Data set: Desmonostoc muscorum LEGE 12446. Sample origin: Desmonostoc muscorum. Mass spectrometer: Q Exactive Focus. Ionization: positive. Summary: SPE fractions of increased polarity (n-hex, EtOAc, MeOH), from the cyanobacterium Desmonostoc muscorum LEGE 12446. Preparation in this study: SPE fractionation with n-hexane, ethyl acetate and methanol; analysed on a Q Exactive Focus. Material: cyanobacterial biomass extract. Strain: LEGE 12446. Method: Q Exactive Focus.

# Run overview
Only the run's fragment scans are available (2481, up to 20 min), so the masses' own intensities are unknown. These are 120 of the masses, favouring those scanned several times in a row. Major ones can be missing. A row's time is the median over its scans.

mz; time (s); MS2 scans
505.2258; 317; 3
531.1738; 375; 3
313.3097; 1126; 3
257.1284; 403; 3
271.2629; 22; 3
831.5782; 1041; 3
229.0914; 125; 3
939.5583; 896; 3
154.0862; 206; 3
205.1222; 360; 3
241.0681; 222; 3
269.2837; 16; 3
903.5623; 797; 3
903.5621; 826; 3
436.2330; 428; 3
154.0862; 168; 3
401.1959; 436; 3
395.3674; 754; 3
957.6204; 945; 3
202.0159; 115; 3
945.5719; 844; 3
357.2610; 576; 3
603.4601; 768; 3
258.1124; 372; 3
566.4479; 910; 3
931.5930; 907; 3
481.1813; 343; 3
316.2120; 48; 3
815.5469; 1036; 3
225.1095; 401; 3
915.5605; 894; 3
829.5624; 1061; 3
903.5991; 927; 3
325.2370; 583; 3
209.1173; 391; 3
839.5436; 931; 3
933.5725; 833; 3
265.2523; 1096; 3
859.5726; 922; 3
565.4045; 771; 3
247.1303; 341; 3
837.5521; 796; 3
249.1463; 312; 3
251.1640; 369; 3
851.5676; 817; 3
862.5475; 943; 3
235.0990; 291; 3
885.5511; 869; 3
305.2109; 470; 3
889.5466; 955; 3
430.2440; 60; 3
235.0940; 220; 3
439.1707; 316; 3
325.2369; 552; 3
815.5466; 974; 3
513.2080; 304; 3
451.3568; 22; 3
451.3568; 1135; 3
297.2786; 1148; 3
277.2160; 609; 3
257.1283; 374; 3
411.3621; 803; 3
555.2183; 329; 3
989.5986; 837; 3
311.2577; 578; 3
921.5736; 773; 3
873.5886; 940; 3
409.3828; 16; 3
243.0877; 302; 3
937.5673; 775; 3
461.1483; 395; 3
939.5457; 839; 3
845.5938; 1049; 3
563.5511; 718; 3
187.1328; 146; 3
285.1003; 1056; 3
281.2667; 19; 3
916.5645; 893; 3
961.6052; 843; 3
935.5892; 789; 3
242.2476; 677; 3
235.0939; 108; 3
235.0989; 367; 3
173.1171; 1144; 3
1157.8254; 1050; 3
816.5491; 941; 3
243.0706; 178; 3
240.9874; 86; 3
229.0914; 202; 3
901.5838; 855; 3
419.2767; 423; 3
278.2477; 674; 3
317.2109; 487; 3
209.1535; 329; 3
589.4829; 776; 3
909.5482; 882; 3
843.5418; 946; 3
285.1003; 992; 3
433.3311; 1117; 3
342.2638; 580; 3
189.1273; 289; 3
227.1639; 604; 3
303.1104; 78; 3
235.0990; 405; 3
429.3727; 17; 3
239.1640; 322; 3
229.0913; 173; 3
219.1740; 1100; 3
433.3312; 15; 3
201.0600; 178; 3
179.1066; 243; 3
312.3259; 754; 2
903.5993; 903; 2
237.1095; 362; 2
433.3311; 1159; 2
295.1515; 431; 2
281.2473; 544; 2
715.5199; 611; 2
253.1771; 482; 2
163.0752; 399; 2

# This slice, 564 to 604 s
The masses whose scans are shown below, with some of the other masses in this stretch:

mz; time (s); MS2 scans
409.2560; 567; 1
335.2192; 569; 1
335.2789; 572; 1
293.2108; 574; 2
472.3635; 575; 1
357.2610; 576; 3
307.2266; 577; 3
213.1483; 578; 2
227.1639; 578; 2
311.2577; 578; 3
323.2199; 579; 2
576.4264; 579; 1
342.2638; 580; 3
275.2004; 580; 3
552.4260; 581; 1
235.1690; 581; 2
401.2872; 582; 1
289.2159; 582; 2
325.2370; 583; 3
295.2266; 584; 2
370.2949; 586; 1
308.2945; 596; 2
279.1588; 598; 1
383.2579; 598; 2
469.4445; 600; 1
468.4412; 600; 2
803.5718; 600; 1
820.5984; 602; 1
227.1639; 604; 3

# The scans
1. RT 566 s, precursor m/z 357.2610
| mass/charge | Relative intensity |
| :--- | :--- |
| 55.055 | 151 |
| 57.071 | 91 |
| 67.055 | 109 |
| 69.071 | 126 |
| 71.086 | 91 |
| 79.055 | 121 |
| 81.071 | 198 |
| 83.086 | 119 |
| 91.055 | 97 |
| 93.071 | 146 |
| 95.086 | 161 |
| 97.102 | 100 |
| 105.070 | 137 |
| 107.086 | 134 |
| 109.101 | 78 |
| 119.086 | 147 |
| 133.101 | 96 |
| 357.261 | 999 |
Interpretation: Small ions: 119.086 C9H11+, 109.101 C8H13+, 107.086 C8H11+, 105.070 C8H9+, 97.102 C7H13+, 95.086 C7H11+, 93.071 C7H9+, 91.055 C7H7+, 83.086 C6H11+, 81.071 C6H9+, 79.055 C6H7+, 71.086 C5H11+, 69.071 C5H9+. Commonly read as 91.055 (benzyl or tropylium), though other structures fit.

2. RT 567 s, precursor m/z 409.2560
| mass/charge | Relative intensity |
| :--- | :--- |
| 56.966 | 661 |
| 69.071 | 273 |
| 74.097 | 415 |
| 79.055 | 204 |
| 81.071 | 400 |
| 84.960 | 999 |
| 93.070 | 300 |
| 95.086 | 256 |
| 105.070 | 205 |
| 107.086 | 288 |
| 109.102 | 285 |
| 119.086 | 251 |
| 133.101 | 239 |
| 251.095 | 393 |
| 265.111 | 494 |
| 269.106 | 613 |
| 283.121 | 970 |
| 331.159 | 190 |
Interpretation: Small ions: 119.086 C9H11+, 109.102 C8H13+, 107.086 C8H11+, 105.070 C8H9+, 95.086 C7H11+, 93.070 C7H9+, 81.071 C6H9+, 79.055 C6H7+, 74.097 C4H12N+, 69.071 C5H9+.

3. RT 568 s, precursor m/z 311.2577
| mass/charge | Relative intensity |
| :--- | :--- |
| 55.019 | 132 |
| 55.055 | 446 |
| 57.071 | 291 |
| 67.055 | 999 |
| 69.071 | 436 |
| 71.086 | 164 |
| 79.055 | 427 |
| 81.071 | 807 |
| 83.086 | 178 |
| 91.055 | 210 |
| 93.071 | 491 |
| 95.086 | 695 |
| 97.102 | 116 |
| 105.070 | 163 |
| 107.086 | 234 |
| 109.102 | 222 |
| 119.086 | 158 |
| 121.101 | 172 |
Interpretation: Tentatively the lipid FA 18:2;O methyl ester (C19H34O3, [M+H]+). (p = 0.52).
Peaks:
  55.019: C3H3O+
  55.055: C4H7+
  57.071: C4H9+
  67.055: C5H7+
  69.071: C5H9+
  71.086: C5H11+
  79.055: C6H7+
  81.071: C6H9+
  83.086: C6H11+
  91.055: C7H7+
  93.071: C7H9+
  95.086: C7H11+
  97.102: C7H13+
  105.070: C8H9+
  107.086: C8H11+
  109.102: C8H13+
  119.086: C9H11+
  121.101: C9H13+

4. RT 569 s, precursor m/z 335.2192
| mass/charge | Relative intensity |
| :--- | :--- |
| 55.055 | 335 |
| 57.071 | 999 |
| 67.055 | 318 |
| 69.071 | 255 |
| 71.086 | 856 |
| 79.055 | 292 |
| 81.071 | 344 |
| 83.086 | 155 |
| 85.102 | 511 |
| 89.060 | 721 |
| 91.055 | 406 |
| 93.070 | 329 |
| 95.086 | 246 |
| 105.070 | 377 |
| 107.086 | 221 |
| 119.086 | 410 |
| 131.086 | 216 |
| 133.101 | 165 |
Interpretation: Tentative composition C18H32NaO4+. The call may need more than this one scan. (p = 0.55).
Peaks:
  55.055: C4H7+
  57.071: C4H9+
  67.055: C5H7+
  69.071: C5H9+
  71.086: C5H11+
  79.055: C6H7+
  81.071: C6H9+
  83.086: C6H11+
  85.102: C6H13+
  91.055: C7H7+
  93.070: C7H9+
  95.086: C7H11+
  105.070: C8H9+
  107.086: C8H11+
  119.086: C9H11+
  131.086: C10H11+
  133.101: C10H13+

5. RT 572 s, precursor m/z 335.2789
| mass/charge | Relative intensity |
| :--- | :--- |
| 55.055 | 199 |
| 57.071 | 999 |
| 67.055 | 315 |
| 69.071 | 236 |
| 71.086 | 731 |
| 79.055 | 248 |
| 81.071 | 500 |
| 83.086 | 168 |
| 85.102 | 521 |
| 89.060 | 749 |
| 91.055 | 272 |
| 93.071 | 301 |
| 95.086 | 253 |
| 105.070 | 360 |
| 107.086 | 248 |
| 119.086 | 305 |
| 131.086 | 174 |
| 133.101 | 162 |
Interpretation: Tentative composition C18H39O5+. (p = 0.59).
Peaks:
  55.055: C4H7+
  57.071: C4H9+
  67.055: C5H7+
  69.071: C5H9+
  71.086: C5H11+
  79.055: C6H7+
  81.071: C6H9+
  83.086: C6H11+
  85.102: C6H13+
  91.055: C7H7+
  93.071: C7H9+
  95.086: C7H11+
  105.070: C8H9+
  107.086: C8H11+
  119.086: C9H11+
  131.086: C10H11+
  133.101: C10H13+

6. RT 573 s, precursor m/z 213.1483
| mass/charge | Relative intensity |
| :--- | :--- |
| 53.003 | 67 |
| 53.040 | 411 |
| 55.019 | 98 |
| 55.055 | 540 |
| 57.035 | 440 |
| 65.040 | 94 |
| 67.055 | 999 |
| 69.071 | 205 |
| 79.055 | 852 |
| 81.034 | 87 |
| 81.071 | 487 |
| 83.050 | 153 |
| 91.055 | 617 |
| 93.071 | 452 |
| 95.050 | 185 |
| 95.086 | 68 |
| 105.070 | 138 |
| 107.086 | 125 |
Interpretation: Ion formula C12H21O3+; adduct and structure open. (p = 1.00).
Peaks:
  53.003: C3HO+
  53.040: C4H5+
  55.019: C3H3O+
  55.055: C4H7+
  57.035: C3H5O+
  65.040: C5H5+
  67.055: C5H7+
  69.071: C5H9+
  79.055: C6H7+
  81.034: C5H5O+
  81.071: C6H9+
  83.050: C5H7O+
  91.055: C7H7+
  93.071: C7H9+
  95.050: C6H7O+
  95.086: C7H11+
  105.070: C8H9+
  107.086: C8H11+

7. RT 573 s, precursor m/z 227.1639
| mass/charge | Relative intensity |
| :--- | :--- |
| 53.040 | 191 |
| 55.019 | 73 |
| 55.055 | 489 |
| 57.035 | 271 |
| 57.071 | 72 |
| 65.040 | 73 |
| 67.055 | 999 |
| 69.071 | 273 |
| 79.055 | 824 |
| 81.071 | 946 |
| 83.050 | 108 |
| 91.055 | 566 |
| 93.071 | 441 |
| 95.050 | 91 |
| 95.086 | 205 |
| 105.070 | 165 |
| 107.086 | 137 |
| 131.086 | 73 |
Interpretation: Ion C13H23O3+, likely [M+H]+ of C13H22O3; structure open. (p = 0.96).
Peaks:
  53.040: C4H5+
  55.019: C3H3O+
  55.055: C4H7+
  57.035: C3H5O+
  57.071: C4H9+
  65.040: C5H5+
  67.055: C5H7+
  69.071: C5H9+
  79.055: C6H7+
  81.071: C6H9+
  83.050: C5H7O+
  91.055: C7H7+
  93.071: C7H9+
  95.050: C6H7O+
  95.086: C7H11+
  105.070: C8H9+
  107.086: C8H11+
  131.086: C10H11+

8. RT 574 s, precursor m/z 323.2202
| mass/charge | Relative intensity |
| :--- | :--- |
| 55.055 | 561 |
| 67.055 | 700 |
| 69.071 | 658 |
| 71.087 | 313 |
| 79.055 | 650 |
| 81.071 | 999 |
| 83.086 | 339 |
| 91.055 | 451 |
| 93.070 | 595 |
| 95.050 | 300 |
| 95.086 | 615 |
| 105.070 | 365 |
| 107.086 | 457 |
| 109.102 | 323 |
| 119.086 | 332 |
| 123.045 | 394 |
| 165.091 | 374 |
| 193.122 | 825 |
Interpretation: Small ions: 123.045 C7H7O2+, 109.102 C8H13+, 107.086 C8H11+, 105.070 C8H9+, 95.086 C7H11+, 95.050 C6H7O+, 93.070 C7H9+, 91.055 C7H7+, 83.086 C6H11+, 81.071 C6H9+, 79.055 C6H7+, 69.071 C5H9+. Commonly read as 91.055 (benzyl or tropylium), though other structures fit.

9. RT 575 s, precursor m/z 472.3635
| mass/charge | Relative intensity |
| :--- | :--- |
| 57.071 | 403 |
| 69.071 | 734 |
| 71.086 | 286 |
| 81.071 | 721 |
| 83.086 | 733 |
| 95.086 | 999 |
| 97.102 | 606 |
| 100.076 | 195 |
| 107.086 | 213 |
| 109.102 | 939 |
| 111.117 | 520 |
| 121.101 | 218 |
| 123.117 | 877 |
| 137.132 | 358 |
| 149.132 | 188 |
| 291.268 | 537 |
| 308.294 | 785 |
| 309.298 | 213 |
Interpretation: Small ions: 111.117 C8H15+, 109.102 C8H13+, 107.086 C8H11+, 100.076 C5H10NO+, 97.102 C7H13+, 95.086 C7H11+, 83.086 C6H11+, 81.071 C6H9+, 71.086 C5H11+, 69.071 C5H9+.

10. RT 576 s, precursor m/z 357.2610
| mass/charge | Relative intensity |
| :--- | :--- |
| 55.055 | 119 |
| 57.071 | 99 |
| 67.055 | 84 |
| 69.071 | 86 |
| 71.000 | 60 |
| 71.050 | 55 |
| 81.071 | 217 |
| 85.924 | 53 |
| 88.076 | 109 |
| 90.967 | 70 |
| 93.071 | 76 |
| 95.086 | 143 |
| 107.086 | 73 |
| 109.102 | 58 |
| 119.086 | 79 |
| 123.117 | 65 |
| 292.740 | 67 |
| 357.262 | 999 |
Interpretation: Ion C18H38NaO5+, likely [M+Na]+ of C18H38O5; structure open. (p = 0.91). Likely class: Organooxygen compounds. Another ion of the same compound would help confirm this.
Peaks:
  55.055: C4H7+
  57.071: C4H9+
  67.055: C5H7+
  69.071: C5H9+
  71.050: C4H7O+
  81.071: C6H9+
  93.071: C7H9+
  95.086: C7H11+
  107.086: C8H11+
  109.102: C8H13+
  119.086: C9H11+
  123.117: C9H15+
  357.262: precursor

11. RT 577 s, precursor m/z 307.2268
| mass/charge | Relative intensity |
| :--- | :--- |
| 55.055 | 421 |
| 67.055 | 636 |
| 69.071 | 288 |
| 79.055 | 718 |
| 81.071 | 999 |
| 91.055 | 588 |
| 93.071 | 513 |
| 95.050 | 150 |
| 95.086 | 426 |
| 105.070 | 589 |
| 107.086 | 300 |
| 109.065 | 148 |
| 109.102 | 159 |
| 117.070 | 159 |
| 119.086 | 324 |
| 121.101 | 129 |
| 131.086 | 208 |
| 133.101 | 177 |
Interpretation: Ion formula C19H31O3+; adduct and structure open. (p = 1.00).
Peaks:
  55.055: C4H7+
  67.055: C5H7+
  69.071: C5H9+
  79.055: C6H7+
  81.071: C6H9+
  91.055: C7H7+
  93.071: C7H9+
  95.050: C6H7O+
  95.086: C7H11+
  105.070: C8H9+
  107.086: C8H11+
  109.065: C7H9O+
  109.102: C8H13+
  117.070: C9H9+
  119.086: C9H11+
  121.101: C9H13+
  131.086: C10H11+
  133.101: C10H13+

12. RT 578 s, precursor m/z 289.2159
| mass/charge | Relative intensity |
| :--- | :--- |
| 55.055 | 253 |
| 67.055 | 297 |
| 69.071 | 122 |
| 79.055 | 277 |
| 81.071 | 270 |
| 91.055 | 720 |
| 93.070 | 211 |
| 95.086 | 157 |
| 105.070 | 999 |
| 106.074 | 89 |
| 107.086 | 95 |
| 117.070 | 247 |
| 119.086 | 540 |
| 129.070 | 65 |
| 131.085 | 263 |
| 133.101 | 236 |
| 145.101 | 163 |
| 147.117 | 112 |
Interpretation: Ion formula C19H29O2+; adduct and structure open. (p = 1.00).
Peaks:
  55.055: C4H7+
  67.055: C5H7+
  69.071: C5H9+
  79.055: C6H7+
  81.071: C6H9+
  91.055: C7H7+
  93.070: C7H9+
  95.086: C7H11+
  105.070: C8H9+
  107.086: C8H11+
  117.070: C9H9+
  119.086: C9H11+
  129.070: C10H9+
  131.085: C10H11+
  133.101: C10H13+
  147.117: C11H15+

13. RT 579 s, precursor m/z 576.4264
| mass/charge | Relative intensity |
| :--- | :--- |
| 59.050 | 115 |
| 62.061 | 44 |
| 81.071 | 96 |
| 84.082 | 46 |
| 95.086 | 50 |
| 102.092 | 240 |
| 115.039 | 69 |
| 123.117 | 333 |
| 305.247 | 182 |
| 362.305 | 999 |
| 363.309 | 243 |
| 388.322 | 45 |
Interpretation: Small ions: 115.039 C5H7O3+, 102.092 C5H12NO+, 81.071 C6H9+.

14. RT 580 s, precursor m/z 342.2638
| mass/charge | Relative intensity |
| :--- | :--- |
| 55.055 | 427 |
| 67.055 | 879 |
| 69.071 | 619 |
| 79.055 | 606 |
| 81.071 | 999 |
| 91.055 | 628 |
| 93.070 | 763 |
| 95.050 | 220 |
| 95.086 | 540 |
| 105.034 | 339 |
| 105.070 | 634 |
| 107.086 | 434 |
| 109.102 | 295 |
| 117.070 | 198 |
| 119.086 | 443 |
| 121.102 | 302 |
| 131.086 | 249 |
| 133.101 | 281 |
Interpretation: Ion C19H36NO4+, likely [M+NH4]+ of C19H32O4; structure open. (p = 0.96).
Peaks:
  55.055: C4H7+
  67.055: C5H7+
  69.071: C5H9+
  79.055: C6H7+
  81.071: C6H9+
  91.055: C7H7+
  93.070: C7H9+
  95.050: C6H7O+
  95.086: C7H11+
  105.034: C7H5O+
  105.070: C8H9+
  107.086: C8H11+
  109.102: C8H13+
  117.070: C9H9+
  119.086: C9H11+
  121.102: C9H13+
  131.086: C10H11+
  133.101: C10H13+

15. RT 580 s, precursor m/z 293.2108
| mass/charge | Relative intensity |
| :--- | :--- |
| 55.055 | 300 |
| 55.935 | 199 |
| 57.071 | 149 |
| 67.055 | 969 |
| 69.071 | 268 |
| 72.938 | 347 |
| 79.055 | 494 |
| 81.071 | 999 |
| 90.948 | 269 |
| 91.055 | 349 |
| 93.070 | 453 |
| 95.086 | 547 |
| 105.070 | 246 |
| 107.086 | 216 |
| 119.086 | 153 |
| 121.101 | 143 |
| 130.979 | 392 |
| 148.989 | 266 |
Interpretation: Ion formula C18H29O3+; adduct and structure open. (p = 1.00).
Peaks:
  55.055: C4H7+
  57.071: C4H9+
  67.055: C5H7+
  69.071: C5H9+
  79.055: C6H7+
  81.071: C6H9+
  91.055: C7H7+
  93.070: C7H9+
  95.086: C7H11+
  105.070: C8H9+
  107.086: C8H11+
  119.086: C9H11+
  121.101: C9H13+

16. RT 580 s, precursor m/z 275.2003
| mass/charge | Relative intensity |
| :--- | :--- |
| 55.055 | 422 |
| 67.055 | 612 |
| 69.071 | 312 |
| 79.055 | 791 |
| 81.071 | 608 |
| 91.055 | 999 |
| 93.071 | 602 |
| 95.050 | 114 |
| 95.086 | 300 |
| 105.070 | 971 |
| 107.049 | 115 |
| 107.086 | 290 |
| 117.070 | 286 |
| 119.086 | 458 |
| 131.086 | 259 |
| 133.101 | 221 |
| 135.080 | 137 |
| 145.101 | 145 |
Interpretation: Ion formula C18H27O2+; adduct and structure open. (p = 1.00).
Peaks:
  55.055: C4H7+
  67.055: C5H7+
  69.071: C5H9+
  79.055: C6H7+
  81.071: C6H9+
  91.055: C7H7+
  93.071: C7H9+
  95.050: C6H7O+
  95.086: C7H11+
  105.070: C8H9+
  107.049: C7H7O+
  107.086: C8H11+
  117.070: C9H9+
  119.086: C9H11+
  131.086: C10H11+
  133.101: C10H13+
  135.080: C9H11O+
  145.101: C11H13+

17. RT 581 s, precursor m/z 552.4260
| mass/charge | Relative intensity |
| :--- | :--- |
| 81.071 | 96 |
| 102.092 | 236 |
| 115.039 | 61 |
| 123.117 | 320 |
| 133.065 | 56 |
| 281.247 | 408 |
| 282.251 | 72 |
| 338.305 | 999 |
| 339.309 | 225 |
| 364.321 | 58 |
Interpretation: Small ions: 115.039 C5H7O3+, 102.092 C5H12NO+, 81.071 C6H9+.

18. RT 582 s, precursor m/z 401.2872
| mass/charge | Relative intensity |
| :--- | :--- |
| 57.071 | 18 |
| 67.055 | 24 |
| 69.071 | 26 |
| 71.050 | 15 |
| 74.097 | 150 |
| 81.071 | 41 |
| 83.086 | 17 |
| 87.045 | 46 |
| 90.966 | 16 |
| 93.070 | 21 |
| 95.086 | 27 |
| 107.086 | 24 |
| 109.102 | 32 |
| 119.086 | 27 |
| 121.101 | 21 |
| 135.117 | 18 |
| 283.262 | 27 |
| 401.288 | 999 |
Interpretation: Small ions: 109.102 C8H13+, 107.086 C8H11+, 95.086 C7H11+, 93.070 C7H9+, 87.045 C4H7O2+, 83.086 C6H11+, 81.071 C6H9+, 74.097 C4H12N+, 71.050 C4H7O+, 69.071 C5H9+, 67.055 C5H7+.

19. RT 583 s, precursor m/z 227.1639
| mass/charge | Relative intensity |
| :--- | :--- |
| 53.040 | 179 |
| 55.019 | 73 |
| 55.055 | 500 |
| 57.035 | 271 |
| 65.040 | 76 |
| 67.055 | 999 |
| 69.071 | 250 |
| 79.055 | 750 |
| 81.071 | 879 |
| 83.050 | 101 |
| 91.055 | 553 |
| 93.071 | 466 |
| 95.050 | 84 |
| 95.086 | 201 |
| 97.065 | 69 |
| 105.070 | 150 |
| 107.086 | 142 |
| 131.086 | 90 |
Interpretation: Ion C13H23O3+, likely [M+H]+ of C13H22O3; structure open. (p = 0.96).
Peaks:
  53.040: C4H5+
  55.019: C3H3O+
  55.055: C4H7+
  57.035: C3H5O+
  65.040: C5H5+
  67.055: C5H7+
  69.071: C5H9+
  79.055: C6H7+
  81.071: C6H9+
  83.050: C5H7O+
  91.055: C7H7+
  93.071: C7H9+
  95.050: C6H7O+
  95.086: C7H11+
  97.065: C6H9O+
  105.070: C8H9+
  107.086: C8H11+
  131.086: C10H11+

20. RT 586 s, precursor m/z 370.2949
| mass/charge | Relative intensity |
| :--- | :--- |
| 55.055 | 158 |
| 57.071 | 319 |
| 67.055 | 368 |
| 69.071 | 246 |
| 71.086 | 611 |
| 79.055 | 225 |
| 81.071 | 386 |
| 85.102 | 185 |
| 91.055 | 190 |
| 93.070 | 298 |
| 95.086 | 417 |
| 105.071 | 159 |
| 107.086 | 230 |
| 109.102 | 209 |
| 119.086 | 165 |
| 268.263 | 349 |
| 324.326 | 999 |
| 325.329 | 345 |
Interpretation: Ion C21H40NO4+, likely [M+NH4]+ of C21H36O4; structure open. (p = 0.72).
Peaks:
  55.055: C4H7+
  57.071: C4H9+
  67.055: C5H7+
  69.071: C5H9+
  71.086: C5H11+
  79.055: C6H7+
  81.071: C6H9+
  85.102: C6H13+
  91.055: C7H7+
  93.070: C7H9+
  95.086: C7H11+
  105.071: C8H9+
  107.086: C8H11+
  109.102: C8H13+
  119.086: C9H11+

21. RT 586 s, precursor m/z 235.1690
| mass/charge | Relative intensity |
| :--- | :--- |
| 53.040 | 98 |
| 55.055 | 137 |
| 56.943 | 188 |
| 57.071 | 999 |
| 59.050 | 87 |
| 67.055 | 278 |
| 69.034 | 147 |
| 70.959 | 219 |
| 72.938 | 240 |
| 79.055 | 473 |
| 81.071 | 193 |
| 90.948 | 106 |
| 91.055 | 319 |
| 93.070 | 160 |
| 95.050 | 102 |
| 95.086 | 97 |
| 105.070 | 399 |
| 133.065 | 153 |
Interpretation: Ion C15H23O2+, likely [M+H]+ of C15H22O2; structure open. (p = 1.00).
Peaks:
  53.040: C4H5+
  55.055: C4H7+
  57.071: C4H9+
  59.050: C3H7O+
  67.055: C5H7+
  69.034: C4H5O+
  79.055: C6H7+
  81.071: C6H9+
  91.055: C7H7+
  93.070: C7H9+
  95.050: C6H7O+
  95.086: C7H11+
  105.070: C8H9+
  133.065: C9H9O+
Chance of each structure for C15H22O2 [M+H]+:
  3,5-Ditert-butyl-4-hydroxybenzaldehyde, CC(C)(C)c1cc(C=O)cc(C(C)(C)C)c1O: 0.14
  none of these: 0.86

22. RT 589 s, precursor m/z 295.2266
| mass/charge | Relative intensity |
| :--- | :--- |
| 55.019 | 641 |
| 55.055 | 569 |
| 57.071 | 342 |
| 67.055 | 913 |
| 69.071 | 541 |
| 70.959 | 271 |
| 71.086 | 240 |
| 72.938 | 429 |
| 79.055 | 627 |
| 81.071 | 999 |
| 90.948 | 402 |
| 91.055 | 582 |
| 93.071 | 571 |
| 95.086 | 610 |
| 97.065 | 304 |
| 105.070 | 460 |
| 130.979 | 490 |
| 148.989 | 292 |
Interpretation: Ion C18H31O3+, likely [M+H]+ of C18H30O3; structure open. (p = 0.71).
Peaks:
  55.019: C3H3O+
  55.055: C4H7+
  57.071: C4H9+
  67.055: C5H7+
  69.071: C5H9+
  71.086: C5H11+
  79.055: C6H7+
  81.071: C6H9+
  91.055: C7H7+
  93.071: C7H9+
  95.086: C7H11+
  97.065: C6H9O+
  105.070: C8H9+

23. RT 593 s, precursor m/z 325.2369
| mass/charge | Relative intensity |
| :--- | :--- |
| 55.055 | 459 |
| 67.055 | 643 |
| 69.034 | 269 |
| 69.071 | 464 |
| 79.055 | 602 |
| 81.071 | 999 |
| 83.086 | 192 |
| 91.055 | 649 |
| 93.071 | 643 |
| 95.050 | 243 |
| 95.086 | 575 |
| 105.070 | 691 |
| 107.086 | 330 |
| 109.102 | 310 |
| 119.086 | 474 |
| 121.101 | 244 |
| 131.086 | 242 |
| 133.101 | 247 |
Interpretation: This mass peaks at the same time as that of scan 14, and together they fit one molecule, C19H32O4, as [M+NH4]+ there and [M+H]+ here. That would make the ion C19H33O4+.
Peaks:
  55.055: C4H7+
  67.055: C5H7+
  69.034: C4H5O+
  69.071: C5H9+
  79.055: C6H7+
  81.071: C6H9+
  83.086: C6H11+
  91.055: C7H7+
  93.071: C7H9+
  95.050: C6H7O+
  95.086: C7H11+
  105.070: C8H9+
  107.086: C8H11+
  109.102: C8H13+
  119.086: C9H11+
  121.101: C9H13+
  131.086: C10H11+
  133.101: C10H13+

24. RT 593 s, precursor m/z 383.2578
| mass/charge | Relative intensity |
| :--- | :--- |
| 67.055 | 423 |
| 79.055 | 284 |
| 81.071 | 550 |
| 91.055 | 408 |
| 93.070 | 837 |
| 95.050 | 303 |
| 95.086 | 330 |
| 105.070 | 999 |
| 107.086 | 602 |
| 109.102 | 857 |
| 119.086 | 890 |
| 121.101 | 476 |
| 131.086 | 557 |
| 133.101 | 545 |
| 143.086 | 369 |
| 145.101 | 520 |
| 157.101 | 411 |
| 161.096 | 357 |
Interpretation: Ion C25H35O3+, likely [M+H]+ of C25H34O3; structure open. (p = 0.70).
Peaks:
  67.055: C5H7+
  79.055: C6H7+
  81.071: C6H9+
  91.055: C7H7+
  93.070: C7H9+
  95.050: C6H7O+
  95.086: C7H11+
  105.070: C8H9+
  107.086: C8H11+
  109.102: C8H13+
  119.086: C9H11+
  121.101: C9H13+
  131.086: C10H11+
  133.101: C10H13+
  143.086: C11H11+
  157.101: C12H13+
Chance of each structure for C25H34O3 [M+H]+:
  5,6-epoxy-3-hydroxy-5,6-dihydro-12'-apo-beta-caroten-12'-al, CC(C=O)=CC=CC=C(C)C=CC=C(C)C=CC12OC1(C)CC(O)CC2(C)C: 0.24
  CC(C=O)=CC=CC=C(C)C=CC=C(C)C=C=C1C(C)(C)CC(O)CC1(C)O: 0.04
  CC(C=CC=C(C)C=CC1=C(C)C(=O)C(O)CC1(C)C)=CC=CC=C(C)CO (in silico): 0.03
  none of these: 0.69

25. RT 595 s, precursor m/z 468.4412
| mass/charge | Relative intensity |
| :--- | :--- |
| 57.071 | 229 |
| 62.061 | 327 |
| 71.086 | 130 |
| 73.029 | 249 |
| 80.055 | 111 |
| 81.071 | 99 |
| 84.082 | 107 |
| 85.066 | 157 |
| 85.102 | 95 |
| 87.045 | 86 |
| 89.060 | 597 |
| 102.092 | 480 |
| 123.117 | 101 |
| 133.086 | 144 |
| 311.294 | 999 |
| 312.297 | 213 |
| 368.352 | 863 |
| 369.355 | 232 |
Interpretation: Ion formula C29H58NO3+; adduct and structure open. (p = 0.99). Likely class: Fatty Acyls.
Peaks:
  57.071: C4H9+
  62.061: C2H8NO+
  71.086: C5H11+
  73.029: C3H5O2+
  81.071: C6H9+
  84.082: C5H10N+
  85.066: C5H9O+
  85.102: C6H13+
  87.045: C4H7O2+
  102.092: C5H12NO+
  123.117: C9H15+

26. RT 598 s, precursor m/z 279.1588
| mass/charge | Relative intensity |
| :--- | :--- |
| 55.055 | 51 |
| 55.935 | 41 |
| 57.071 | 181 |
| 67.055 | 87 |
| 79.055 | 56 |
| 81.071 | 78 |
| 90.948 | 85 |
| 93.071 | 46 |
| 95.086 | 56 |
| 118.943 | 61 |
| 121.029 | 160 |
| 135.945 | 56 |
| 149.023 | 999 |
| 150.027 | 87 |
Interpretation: Ion C16H23O4+, likely [M+H]+ of C16H22O4; structure open. (p = 0.90). Likely class: Benzene and substituted derivatives.
Peaks:
  55.055: C4H7+
  57.071: C4H9+
  67.055: C5H7+
  79.055: C6H7+
  81.071: C6H9+
  93.071: C7H9+
  95.086: C7H11+
  121.029: C7H5O2+
  149.023: C8H5O3+
Chance of each structure for C16H22O4 [M+H]+:
  Dibutyl phthalate, CCCCOC(=O)c1ccccc1C(=O)OCCCC: 0.26
  Diisobutyl phthalate, CC(C)COC(=O)c1ccccc1C(=O)OCC(C)C: 0.12
  Octyl hydrogen phthalate, CCCCCCCCOC(=O)c1ccccc1C(=O)O: 0.05
  none of these: 0.57

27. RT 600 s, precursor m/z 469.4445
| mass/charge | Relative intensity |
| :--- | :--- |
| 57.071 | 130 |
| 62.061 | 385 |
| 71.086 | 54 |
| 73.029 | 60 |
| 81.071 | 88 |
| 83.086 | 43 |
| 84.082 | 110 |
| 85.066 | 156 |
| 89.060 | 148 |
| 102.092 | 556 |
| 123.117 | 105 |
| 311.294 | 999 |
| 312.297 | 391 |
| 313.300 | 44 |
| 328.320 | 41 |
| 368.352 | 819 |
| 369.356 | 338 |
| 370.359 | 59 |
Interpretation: Tentative composition C29H58NO3+. The selected precursor is its M+1 isotope peak.

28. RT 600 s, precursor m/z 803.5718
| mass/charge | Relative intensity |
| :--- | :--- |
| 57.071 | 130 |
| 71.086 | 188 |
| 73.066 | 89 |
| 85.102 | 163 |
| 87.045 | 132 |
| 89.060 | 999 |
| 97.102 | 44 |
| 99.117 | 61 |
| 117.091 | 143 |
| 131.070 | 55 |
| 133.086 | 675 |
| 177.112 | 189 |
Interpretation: Ion formula C40H83O15+; adduct and structure open. (p = 0.92). Likely class: Organooxygen compounds.
Peaks:
  57.071: C4H9+
  71.086: C5H11+
  73.066: C4H9O+
  85.102: C6H13+
  87.045: C4H7O2+
  89.060: C4H9O2+
  97.102: C7H13+
  99.117: C7H15+
  117.091: C6H13O2+
  131.070: C6H11O3+
  133.086: C6H13O3+

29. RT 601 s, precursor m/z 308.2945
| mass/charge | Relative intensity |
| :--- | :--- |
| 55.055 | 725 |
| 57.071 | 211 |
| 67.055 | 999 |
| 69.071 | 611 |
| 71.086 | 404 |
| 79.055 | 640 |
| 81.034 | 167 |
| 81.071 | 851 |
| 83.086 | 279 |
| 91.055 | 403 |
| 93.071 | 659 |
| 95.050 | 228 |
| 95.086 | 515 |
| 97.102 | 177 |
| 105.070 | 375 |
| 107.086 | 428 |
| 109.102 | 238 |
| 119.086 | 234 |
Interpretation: Ion formula C20H38NO+; adduct and structure open. (p = 0.99).
Peaks:
  55.055: C4H7+
  57.071: C4H9+
  67.055: C5H7+
  69.071: C5H9+
  71.086: C5H11+
  79.055: C6H7+
  81.034: C5H5O+
  81.071: C6H9+
  83.086: C6H11+
  91.055: C7H7+
  93.071: C7H9+
  95.050: C6H7O+
  95.086: C7H11+
  97.102: C7H13+
  105.070: C8H9+
  107.086: C8H11+
  109.102: C8H13+
  119.086: C9H11+

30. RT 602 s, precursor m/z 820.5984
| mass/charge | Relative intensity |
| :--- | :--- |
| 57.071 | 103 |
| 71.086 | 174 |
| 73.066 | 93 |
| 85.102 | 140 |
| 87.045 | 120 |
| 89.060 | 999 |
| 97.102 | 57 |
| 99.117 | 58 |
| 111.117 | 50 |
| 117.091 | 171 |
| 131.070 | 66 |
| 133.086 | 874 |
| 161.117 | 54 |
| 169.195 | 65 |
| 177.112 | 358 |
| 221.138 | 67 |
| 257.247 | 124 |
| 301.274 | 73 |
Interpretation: Ion C40H86NO15+, likely [M+NH4]+ of C40H82O15; structure open. (p = 0.87).
Peaks:
  57.071: C4H9+
  71.086: C5H11+
  73.066: C4H9O+
  85.102: C6H13+
  87.045: C4H7O2+
  89.060: C4H9O2+
  97.102: C7H13+
  99.117: C7H15+
  111.117: C8H15+
  117.091: C6H13O2+
  131.070: C6H11O3+
  133.086: C6H13O3+

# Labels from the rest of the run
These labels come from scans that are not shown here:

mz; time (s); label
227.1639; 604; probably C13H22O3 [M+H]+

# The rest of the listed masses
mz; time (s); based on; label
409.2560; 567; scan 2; unlabelled
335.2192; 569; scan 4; tentatively C18H32NaO4+
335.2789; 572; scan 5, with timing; probably [M+H]+ of the molecule that gives 357.2610 (C18H38O5)
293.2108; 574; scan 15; C18H29O3+
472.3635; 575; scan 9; unlabelled
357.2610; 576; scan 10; probably C18H38O5 [M+Na]+
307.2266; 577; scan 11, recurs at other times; C19H31O3+ (perhaps background, or a peak's tail)
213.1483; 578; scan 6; C12H21O3+
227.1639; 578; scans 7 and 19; probably C13H22O3 [M+H]+
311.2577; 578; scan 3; tentatively FA 18:2;O methyl ester, C19H34O3 [M+H]+
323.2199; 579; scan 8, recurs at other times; unlabelled (perhaps background, or a peak's tail)
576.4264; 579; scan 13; unlabelled
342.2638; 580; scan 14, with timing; probably [M+NH4]+ of the molecule that gives 325.2370 (C19H32O4)
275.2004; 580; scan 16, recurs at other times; C18H27O2+ (perhaps background, or a peak's tail)
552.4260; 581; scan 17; unlabelled
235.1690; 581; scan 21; probably C15H22O2 [M+H]+
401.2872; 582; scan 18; unlabelled
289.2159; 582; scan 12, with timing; probably [M+H-2H2O]+ of the molecule that gives 325.2370 (C19H32O4)
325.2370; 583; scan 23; probably C19H32O4 [M+H]+
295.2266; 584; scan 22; probably C18H30O3 [M+H]+
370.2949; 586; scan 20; probably C21H36O4 [M+NH4]+
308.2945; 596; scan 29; C20H38NO+
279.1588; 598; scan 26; probably C16H22O4 [M+H]+
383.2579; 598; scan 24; probably C25H34O3 [M+H]+
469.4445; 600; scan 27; perhaps an isotope peak of C29H58NO3+
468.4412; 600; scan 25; C29H58NO3+
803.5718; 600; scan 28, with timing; probably [M+H]+ of the molecule that gives 820.5984 (C40H82O15), in a PEG-type series, so probably a contaminant
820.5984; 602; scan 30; probably C40H82O15 [M+NH4]+, in a PEG-type series, so probably a contaminant

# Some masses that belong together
- At 576 s, 2 masses probably come from one molecule, C18H38O5: 357.2610 [M+Na]+ and 335.2789 [M+H]+.
- At 583 s, 3 masses probably come from one molecule, C19H32O4: 325.2370 [M+H]+, 342.2638 [M+NH4]+ and 289.2159 [M+H-2H2O]+.
- At 602 s, 2 masses probably come from one molecule, C40H82O15, in a PEG-type series, so probably a contaminant: 820.5984 [M+NH4]+ and 803.5718 [M+H]+.